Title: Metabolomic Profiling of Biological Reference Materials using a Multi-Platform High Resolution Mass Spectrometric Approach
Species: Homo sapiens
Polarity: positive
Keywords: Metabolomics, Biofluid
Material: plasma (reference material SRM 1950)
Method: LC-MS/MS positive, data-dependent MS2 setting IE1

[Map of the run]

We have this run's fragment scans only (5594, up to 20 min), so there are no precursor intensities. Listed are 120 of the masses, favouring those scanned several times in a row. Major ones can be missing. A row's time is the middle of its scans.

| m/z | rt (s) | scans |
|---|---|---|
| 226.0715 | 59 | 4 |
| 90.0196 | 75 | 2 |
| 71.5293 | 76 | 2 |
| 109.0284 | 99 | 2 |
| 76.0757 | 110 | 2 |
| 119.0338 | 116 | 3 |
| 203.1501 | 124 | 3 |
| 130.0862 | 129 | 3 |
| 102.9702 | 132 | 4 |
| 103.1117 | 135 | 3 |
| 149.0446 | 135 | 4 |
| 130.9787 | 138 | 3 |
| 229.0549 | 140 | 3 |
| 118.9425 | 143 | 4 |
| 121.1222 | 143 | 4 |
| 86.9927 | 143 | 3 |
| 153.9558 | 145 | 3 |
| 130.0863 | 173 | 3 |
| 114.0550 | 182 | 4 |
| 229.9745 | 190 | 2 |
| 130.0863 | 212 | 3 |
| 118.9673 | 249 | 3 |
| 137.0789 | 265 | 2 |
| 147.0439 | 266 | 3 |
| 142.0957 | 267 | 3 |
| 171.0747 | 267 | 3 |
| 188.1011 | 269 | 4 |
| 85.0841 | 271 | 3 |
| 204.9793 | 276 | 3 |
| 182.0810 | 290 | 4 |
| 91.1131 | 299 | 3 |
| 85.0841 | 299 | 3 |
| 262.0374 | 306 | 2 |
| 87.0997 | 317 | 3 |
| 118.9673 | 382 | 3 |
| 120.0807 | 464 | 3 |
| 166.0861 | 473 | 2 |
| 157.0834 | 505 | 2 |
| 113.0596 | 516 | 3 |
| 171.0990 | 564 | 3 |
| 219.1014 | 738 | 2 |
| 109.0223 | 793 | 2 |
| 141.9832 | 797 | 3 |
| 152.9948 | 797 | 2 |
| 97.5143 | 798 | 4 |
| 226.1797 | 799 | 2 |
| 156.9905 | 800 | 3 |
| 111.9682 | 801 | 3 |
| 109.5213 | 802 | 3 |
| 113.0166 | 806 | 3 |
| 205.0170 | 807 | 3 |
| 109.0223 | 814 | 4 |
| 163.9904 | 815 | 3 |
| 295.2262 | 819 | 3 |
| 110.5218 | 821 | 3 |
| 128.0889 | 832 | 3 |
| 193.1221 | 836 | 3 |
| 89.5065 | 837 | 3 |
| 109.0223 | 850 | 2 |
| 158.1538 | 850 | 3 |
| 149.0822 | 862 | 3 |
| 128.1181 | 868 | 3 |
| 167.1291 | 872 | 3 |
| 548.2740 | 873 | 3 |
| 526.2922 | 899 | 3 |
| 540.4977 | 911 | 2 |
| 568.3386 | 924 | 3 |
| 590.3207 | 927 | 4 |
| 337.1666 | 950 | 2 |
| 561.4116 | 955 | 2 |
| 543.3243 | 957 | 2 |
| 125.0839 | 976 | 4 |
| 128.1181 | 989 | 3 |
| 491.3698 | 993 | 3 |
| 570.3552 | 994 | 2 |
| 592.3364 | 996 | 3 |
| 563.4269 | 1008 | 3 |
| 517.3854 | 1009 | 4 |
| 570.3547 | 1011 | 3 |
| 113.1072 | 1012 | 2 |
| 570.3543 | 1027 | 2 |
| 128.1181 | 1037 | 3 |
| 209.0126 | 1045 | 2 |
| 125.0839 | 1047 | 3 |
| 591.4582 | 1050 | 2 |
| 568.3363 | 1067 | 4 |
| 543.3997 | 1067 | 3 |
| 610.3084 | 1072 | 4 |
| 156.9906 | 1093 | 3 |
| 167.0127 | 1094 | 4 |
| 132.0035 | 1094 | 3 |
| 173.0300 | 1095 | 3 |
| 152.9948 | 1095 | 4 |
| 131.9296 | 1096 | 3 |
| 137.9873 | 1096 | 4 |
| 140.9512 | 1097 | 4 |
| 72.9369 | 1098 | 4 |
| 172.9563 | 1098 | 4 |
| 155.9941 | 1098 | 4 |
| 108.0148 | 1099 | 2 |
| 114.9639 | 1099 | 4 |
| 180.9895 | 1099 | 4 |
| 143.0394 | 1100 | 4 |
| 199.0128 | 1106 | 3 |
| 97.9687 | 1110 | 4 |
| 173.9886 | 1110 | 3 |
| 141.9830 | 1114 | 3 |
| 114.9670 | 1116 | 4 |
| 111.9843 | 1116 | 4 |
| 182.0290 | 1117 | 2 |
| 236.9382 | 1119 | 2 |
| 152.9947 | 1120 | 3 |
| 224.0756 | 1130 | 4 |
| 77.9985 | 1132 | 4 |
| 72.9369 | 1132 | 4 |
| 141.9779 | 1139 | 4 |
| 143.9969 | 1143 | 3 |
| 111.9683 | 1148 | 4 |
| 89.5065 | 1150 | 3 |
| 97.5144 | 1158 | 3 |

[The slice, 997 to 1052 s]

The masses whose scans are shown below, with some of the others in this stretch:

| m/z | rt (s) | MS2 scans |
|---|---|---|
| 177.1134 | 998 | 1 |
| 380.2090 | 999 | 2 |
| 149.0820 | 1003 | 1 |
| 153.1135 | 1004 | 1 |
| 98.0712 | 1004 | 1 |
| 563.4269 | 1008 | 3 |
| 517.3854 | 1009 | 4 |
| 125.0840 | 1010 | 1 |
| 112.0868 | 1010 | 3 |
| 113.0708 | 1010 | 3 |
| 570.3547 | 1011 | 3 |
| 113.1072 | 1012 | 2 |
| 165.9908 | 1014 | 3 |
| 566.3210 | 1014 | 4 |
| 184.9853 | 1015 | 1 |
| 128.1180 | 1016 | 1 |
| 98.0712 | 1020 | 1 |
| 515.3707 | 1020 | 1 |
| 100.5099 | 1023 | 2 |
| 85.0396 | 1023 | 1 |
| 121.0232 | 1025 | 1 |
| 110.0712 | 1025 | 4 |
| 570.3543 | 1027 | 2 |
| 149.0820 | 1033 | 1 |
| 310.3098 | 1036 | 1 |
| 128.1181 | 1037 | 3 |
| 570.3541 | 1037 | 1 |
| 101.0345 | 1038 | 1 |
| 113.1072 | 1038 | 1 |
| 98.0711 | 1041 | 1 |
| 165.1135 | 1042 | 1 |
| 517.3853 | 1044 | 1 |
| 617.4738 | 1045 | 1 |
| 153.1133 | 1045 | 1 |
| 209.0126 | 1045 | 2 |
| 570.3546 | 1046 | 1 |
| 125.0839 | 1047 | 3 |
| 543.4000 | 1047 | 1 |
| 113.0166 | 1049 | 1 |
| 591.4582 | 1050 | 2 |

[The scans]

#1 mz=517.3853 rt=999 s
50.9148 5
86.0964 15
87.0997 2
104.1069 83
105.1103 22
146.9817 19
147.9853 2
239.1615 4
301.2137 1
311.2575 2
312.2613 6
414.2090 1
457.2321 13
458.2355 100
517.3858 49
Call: By mass alone: 104.1069 C5H14NO+, 86.0964 C5H12N+. Possible markers: 104.1069 (choline).

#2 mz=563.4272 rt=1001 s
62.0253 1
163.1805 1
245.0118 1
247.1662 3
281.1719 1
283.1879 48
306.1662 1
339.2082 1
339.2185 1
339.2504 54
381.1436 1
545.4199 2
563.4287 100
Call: Best ion formula, uncertain: C32H60NaO6+. Confidence 0.67.
Peak assignments:
247.1662 C14H24NaO2+
283.1879 C14H28NaO4+
339.2504 C18H36NaO4+
563.4287 C32H60NaO6+ precursor

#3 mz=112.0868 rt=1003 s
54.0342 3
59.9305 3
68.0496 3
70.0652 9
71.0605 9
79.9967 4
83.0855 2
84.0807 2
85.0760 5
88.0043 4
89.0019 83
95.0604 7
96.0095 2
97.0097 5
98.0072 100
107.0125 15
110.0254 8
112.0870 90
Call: Likely formula C5H9N3 ([M+H]+, ion C5H10N3+). Some main peaks are unassigned, so the spectrum may be mixed.

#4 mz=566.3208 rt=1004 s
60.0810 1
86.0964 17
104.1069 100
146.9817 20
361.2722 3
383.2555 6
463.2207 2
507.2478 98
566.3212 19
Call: Probably LPC 20:4, C28H50NO7P, as [M+Na]+. Confidence 0.89.
Peak assignments:
86.0964 C5H12N+
104.1069 C5H14NO+
146.9817 C2H5NaO4P+
507.2478 C25H41NaO7P+ (C3H9N lost)
566.3212 C28H50NNaO7P+ precursor

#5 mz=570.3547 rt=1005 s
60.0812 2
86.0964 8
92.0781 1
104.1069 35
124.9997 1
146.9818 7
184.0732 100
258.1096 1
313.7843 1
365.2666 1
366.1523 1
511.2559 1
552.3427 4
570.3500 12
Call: Composition C30H53NO7P+; not identified further. Confidence 1.00. Likely class: Glycerophospholipids.
Peak assignments:
86.0964 C5H12N+
104.1069 C5H14NO+
184.0732 C5H15NO4P+
552.3427 C30H51NO6P+ (H2O lost)
570.3500 C30H53NO7P+ precursor

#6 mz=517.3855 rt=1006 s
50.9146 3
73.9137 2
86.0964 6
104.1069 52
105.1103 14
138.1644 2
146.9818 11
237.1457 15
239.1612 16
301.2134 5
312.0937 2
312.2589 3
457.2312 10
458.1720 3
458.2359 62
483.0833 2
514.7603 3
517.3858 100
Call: By mass alone: 104.1069 C5H14NO+, 86.0964 C5H12N+. Possible markers: 104.1069 (choline).

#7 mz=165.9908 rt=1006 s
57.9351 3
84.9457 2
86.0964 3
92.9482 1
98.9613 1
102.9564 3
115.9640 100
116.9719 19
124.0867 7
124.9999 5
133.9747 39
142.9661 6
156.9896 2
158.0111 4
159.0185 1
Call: Reads as inorganic or metal-containing ion. Confidence 0.80.

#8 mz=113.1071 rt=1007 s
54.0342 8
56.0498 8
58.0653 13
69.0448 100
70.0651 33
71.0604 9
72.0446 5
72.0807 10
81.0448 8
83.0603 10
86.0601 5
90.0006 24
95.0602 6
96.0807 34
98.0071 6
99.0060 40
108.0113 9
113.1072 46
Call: Likely formula C6H12N2 ([M+H]+, ion C6H13N2+). Confidence 0.87.
Peak assignments:
54.0342 C3H4N+ (C3H9N lost)
56.0498 C3H6N+ (C3H7N lost)
58.0653 C3H8N+ (C3H5N lost)
69.0448 C3H5N2+ (C3H8 lost)
70.0651 C4H8N+ (C2H5N lost)
71.0604 C3H7N2+ (C3H6 lost)
72.0807 C4H10N+ (C2H3N lost)
83.0603 C4H7N2+ (C2H6 lost)
96.0807 C6H10N+ (NH3 lost)
113.1072 C6H13N2+ precursor

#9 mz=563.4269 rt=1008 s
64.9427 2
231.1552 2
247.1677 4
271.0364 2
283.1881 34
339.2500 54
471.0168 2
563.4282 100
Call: Best ion formula, uncertain: C32H60NaO6+. Confidence 0.67.
Peak assignments:
247.1677 C14H24NaO2+
283.1881 C14H28NaO4+
339.2500 C18H36NaO4+
563.4282 C32H60NaO6+ precursor

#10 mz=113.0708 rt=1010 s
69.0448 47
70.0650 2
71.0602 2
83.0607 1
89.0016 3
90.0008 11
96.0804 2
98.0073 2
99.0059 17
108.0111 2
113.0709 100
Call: Likely formula C5H8N2O ([M+H]+, ion C5H9N2O+). Confidence 0.88.
Chance of each structure for C5H8N2O [M+H]+:
OCCn1ccnc1: 45%
something else: 55%
Peak assignments:
69.0448 C3H5N2+ (C2H4O lost)
113.0709 C5H9N2O+ precursor

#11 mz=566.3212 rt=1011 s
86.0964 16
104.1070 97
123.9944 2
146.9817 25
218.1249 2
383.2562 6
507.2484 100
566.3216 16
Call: Probably LPC 20:4, C28H50NO7P, as [M+Na]+. Confidence 0.90.
Peak assignments:
86.0964 C5H12N+
104.1070 C5H14NO+
146.9817 C2H5NaO4P+
507.2484 C25H41NaO7P+ (C3H9N lost)
566.3216 C28H50NNaO7P+ precursor

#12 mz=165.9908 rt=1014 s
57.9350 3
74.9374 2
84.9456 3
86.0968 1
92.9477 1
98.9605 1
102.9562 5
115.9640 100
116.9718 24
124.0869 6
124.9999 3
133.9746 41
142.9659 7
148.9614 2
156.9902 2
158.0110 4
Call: Reads as inorganic or metal-containing ion. Confidence 0.80.

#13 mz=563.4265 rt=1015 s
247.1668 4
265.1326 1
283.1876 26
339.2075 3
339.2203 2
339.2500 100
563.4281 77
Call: Best ion formula, uncertain: C32H60NaO6+. Confidence 0.67.
Peak assignments:
283.1876 C14H28NaO4+
339.2500 C18H36NaO4+
563.4281 C32H60NaO6+ precursor

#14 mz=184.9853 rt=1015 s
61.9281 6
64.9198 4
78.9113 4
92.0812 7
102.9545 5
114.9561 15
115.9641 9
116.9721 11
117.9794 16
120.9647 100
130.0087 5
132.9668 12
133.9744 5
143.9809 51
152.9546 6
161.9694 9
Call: Reads as inorganic or metal-containing ion. This scan alone may not settle the call. Confidence 0.78.

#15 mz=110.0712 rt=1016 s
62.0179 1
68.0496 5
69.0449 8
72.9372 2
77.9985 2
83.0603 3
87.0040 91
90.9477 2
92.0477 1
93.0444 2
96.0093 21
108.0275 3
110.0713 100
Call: Best ion formula, uncertain: C5H8N3+. This scan alone may not settle the call. Some main peaks are unassigned, so the spectrum may be mixed.

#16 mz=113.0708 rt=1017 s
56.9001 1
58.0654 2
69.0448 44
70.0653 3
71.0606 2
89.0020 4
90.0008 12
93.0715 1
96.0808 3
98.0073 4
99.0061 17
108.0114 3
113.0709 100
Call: Likely formula C5H8N2O ([M+H]+, ion C5H9N2O+). Confidence 0.88.
Chance of each structure for C5H8N2O [M+H]+:
OCCn1ccnc1: 45%
something else: 55%
Peak assignments:
69.0448 C3H5N2+ (C2H4O lost)
70.0653 C4H8N+ (HNCO lost)
113.0709 C5H9N2O+ precursor

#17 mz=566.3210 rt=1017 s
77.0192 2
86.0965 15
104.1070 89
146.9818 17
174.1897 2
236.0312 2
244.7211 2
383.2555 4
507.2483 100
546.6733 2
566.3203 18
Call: Probably LPC 20:4, C28H50NO7P, as [M+Na]+. Confidence 0.89.
Peak assignments:
86.0965 C5H12N+
104.1070 C5H14NO+
146.9818 C2H5NaO4P+
507.2483 C25H41NaO7P+ (C3H9N lost)
566.3203 C28H50NNaO7P+ precursor

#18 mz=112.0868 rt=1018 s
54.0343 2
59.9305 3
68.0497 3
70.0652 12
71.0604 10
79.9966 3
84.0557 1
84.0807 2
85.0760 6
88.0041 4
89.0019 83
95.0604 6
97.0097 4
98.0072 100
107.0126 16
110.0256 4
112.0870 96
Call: Likely formula C5H9N3 ([M+H]+, ion C5H10N3+). Some main peaks are unassigned, so the spectrum may be mixed.

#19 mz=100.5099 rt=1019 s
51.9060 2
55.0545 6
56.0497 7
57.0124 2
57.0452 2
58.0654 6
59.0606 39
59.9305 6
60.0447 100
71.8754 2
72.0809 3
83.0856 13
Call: Not annotated.

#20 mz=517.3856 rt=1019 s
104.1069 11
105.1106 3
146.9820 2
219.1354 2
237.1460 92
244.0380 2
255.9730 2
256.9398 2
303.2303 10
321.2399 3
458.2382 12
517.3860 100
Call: By mass alone: 104.1069 C5H14NO+.

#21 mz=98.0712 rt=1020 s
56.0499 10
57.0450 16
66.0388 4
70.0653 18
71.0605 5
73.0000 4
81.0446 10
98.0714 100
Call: Composition C4H8N3+; not identified further. Confidence 1.00.
Peak assignments:
56.0499 C3H6N+ (CH2N2 lost)
57.0450 C2H5N2+ (C2H3N lost)
71.0605 C3H7N2+ (HCN lost)
81.0446 C4H5N2+ (NH3 lost)
98.0714 C4H8N3+ precursor

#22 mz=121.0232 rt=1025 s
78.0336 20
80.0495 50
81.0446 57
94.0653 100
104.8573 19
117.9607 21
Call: Unknown.

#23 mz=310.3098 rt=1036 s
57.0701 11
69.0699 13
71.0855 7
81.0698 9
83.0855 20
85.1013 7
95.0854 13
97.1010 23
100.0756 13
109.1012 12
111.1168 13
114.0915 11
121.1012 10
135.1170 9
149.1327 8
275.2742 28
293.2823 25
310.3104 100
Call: Composition C20H40NO+; not identified further. Confidence 1.00.
Peak assignments:
57.0701 C4H9+
69.0699 C5H9+
71.0855 C5H11+
81.0698 C6H9+
83.0855 C6H11+
85.1013 C6H13+
95.0854 C7H11+
97.1010 C7H13+
100.0756 C5H10NO+
109.1012 C8H13+
111.1168 C8H15+
114.0915 C6H12NO+
121.1012 C9H13+
135.1170 C10H15+
149.1327 C11H17+
310.3104 C20H40NO+ precursor

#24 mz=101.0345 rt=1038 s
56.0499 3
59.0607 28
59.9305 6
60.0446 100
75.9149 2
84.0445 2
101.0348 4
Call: Best ion formula, uncertain: C3H5N2O2+. Some main peaks are unassigned, so the spectrum may be mixed.

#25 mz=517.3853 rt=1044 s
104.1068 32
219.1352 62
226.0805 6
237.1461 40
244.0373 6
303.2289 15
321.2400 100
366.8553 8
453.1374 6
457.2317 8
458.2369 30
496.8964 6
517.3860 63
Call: By mass alone: 104.1068 C5H14NO+. Possible markers: 104.1068 (choline).

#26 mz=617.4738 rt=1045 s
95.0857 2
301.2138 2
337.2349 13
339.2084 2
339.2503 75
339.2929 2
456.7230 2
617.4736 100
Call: Formula candidates: C36H66NaO6+, score 0.18.

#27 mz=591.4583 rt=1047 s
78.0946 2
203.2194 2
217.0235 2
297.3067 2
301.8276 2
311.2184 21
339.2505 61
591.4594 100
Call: No annotation.

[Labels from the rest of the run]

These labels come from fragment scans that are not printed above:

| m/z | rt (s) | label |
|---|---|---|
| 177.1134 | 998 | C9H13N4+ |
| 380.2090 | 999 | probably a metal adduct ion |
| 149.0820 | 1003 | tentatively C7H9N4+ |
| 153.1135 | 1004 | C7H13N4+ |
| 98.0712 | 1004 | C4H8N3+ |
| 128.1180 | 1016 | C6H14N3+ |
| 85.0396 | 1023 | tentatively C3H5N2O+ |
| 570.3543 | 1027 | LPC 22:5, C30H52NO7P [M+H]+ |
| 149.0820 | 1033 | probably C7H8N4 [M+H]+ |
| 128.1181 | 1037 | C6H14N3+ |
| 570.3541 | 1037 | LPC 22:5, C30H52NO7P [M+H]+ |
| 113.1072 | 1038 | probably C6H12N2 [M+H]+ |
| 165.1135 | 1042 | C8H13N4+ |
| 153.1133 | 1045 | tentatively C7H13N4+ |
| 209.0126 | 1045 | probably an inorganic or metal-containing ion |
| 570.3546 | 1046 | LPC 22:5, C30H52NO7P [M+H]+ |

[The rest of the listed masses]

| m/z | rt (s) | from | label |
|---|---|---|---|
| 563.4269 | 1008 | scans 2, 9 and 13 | tentatively C32H60NaO6+ |
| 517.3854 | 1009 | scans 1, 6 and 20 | unlabelled |
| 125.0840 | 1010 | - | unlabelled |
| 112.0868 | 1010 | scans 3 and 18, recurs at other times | probably C5H9N3 [M+H]+ (the spectrum may be mixed) (perhaps background, or a peak's tail) |
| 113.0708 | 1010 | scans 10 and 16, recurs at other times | probably C5H8N2O [M+H]+ (perhaps background, or a peak's tail) |
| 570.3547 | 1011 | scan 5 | C30H53NO7P+ |
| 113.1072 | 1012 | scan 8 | probably C6H12N2 [M+H]+ |
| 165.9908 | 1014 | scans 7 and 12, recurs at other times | probably an inorganic or metal-containing ion (perhaps background, or a peak's tail) |
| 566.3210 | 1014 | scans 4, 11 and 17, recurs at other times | likely LPC 20:4, C28H50NO7P [M+Na]+ (perhaps background, or a peak's tail) |
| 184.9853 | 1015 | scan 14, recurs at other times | probably an inorganic or metal-containing ion (perhaps background, or a peak's tail) |
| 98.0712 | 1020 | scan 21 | C4H8N3+ |
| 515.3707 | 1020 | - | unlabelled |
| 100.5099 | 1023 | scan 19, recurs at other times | unlabelled (perhaps background, or a peak's tail) |
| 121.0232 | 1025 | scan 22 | unlabelled |
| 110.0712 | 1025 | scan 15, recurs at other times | tentatively C5H8N3+ (the spectrum may be mixed) (perhaps background, or a peak's tail) |
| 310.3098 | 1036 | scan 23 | C20H40NO+ |
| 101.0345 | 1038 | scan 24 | tentatively C3H5N2O2+ (the spectrum may be mixed) |
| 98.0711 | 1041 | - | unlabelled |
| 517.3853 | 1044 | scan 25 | unlabelled |
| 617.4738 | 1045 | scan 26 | unlabelled |
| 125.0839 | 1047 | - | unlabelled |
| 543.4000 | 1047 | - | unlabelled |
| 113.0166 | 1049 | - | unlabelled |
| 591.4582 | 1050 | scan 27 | unlabelled |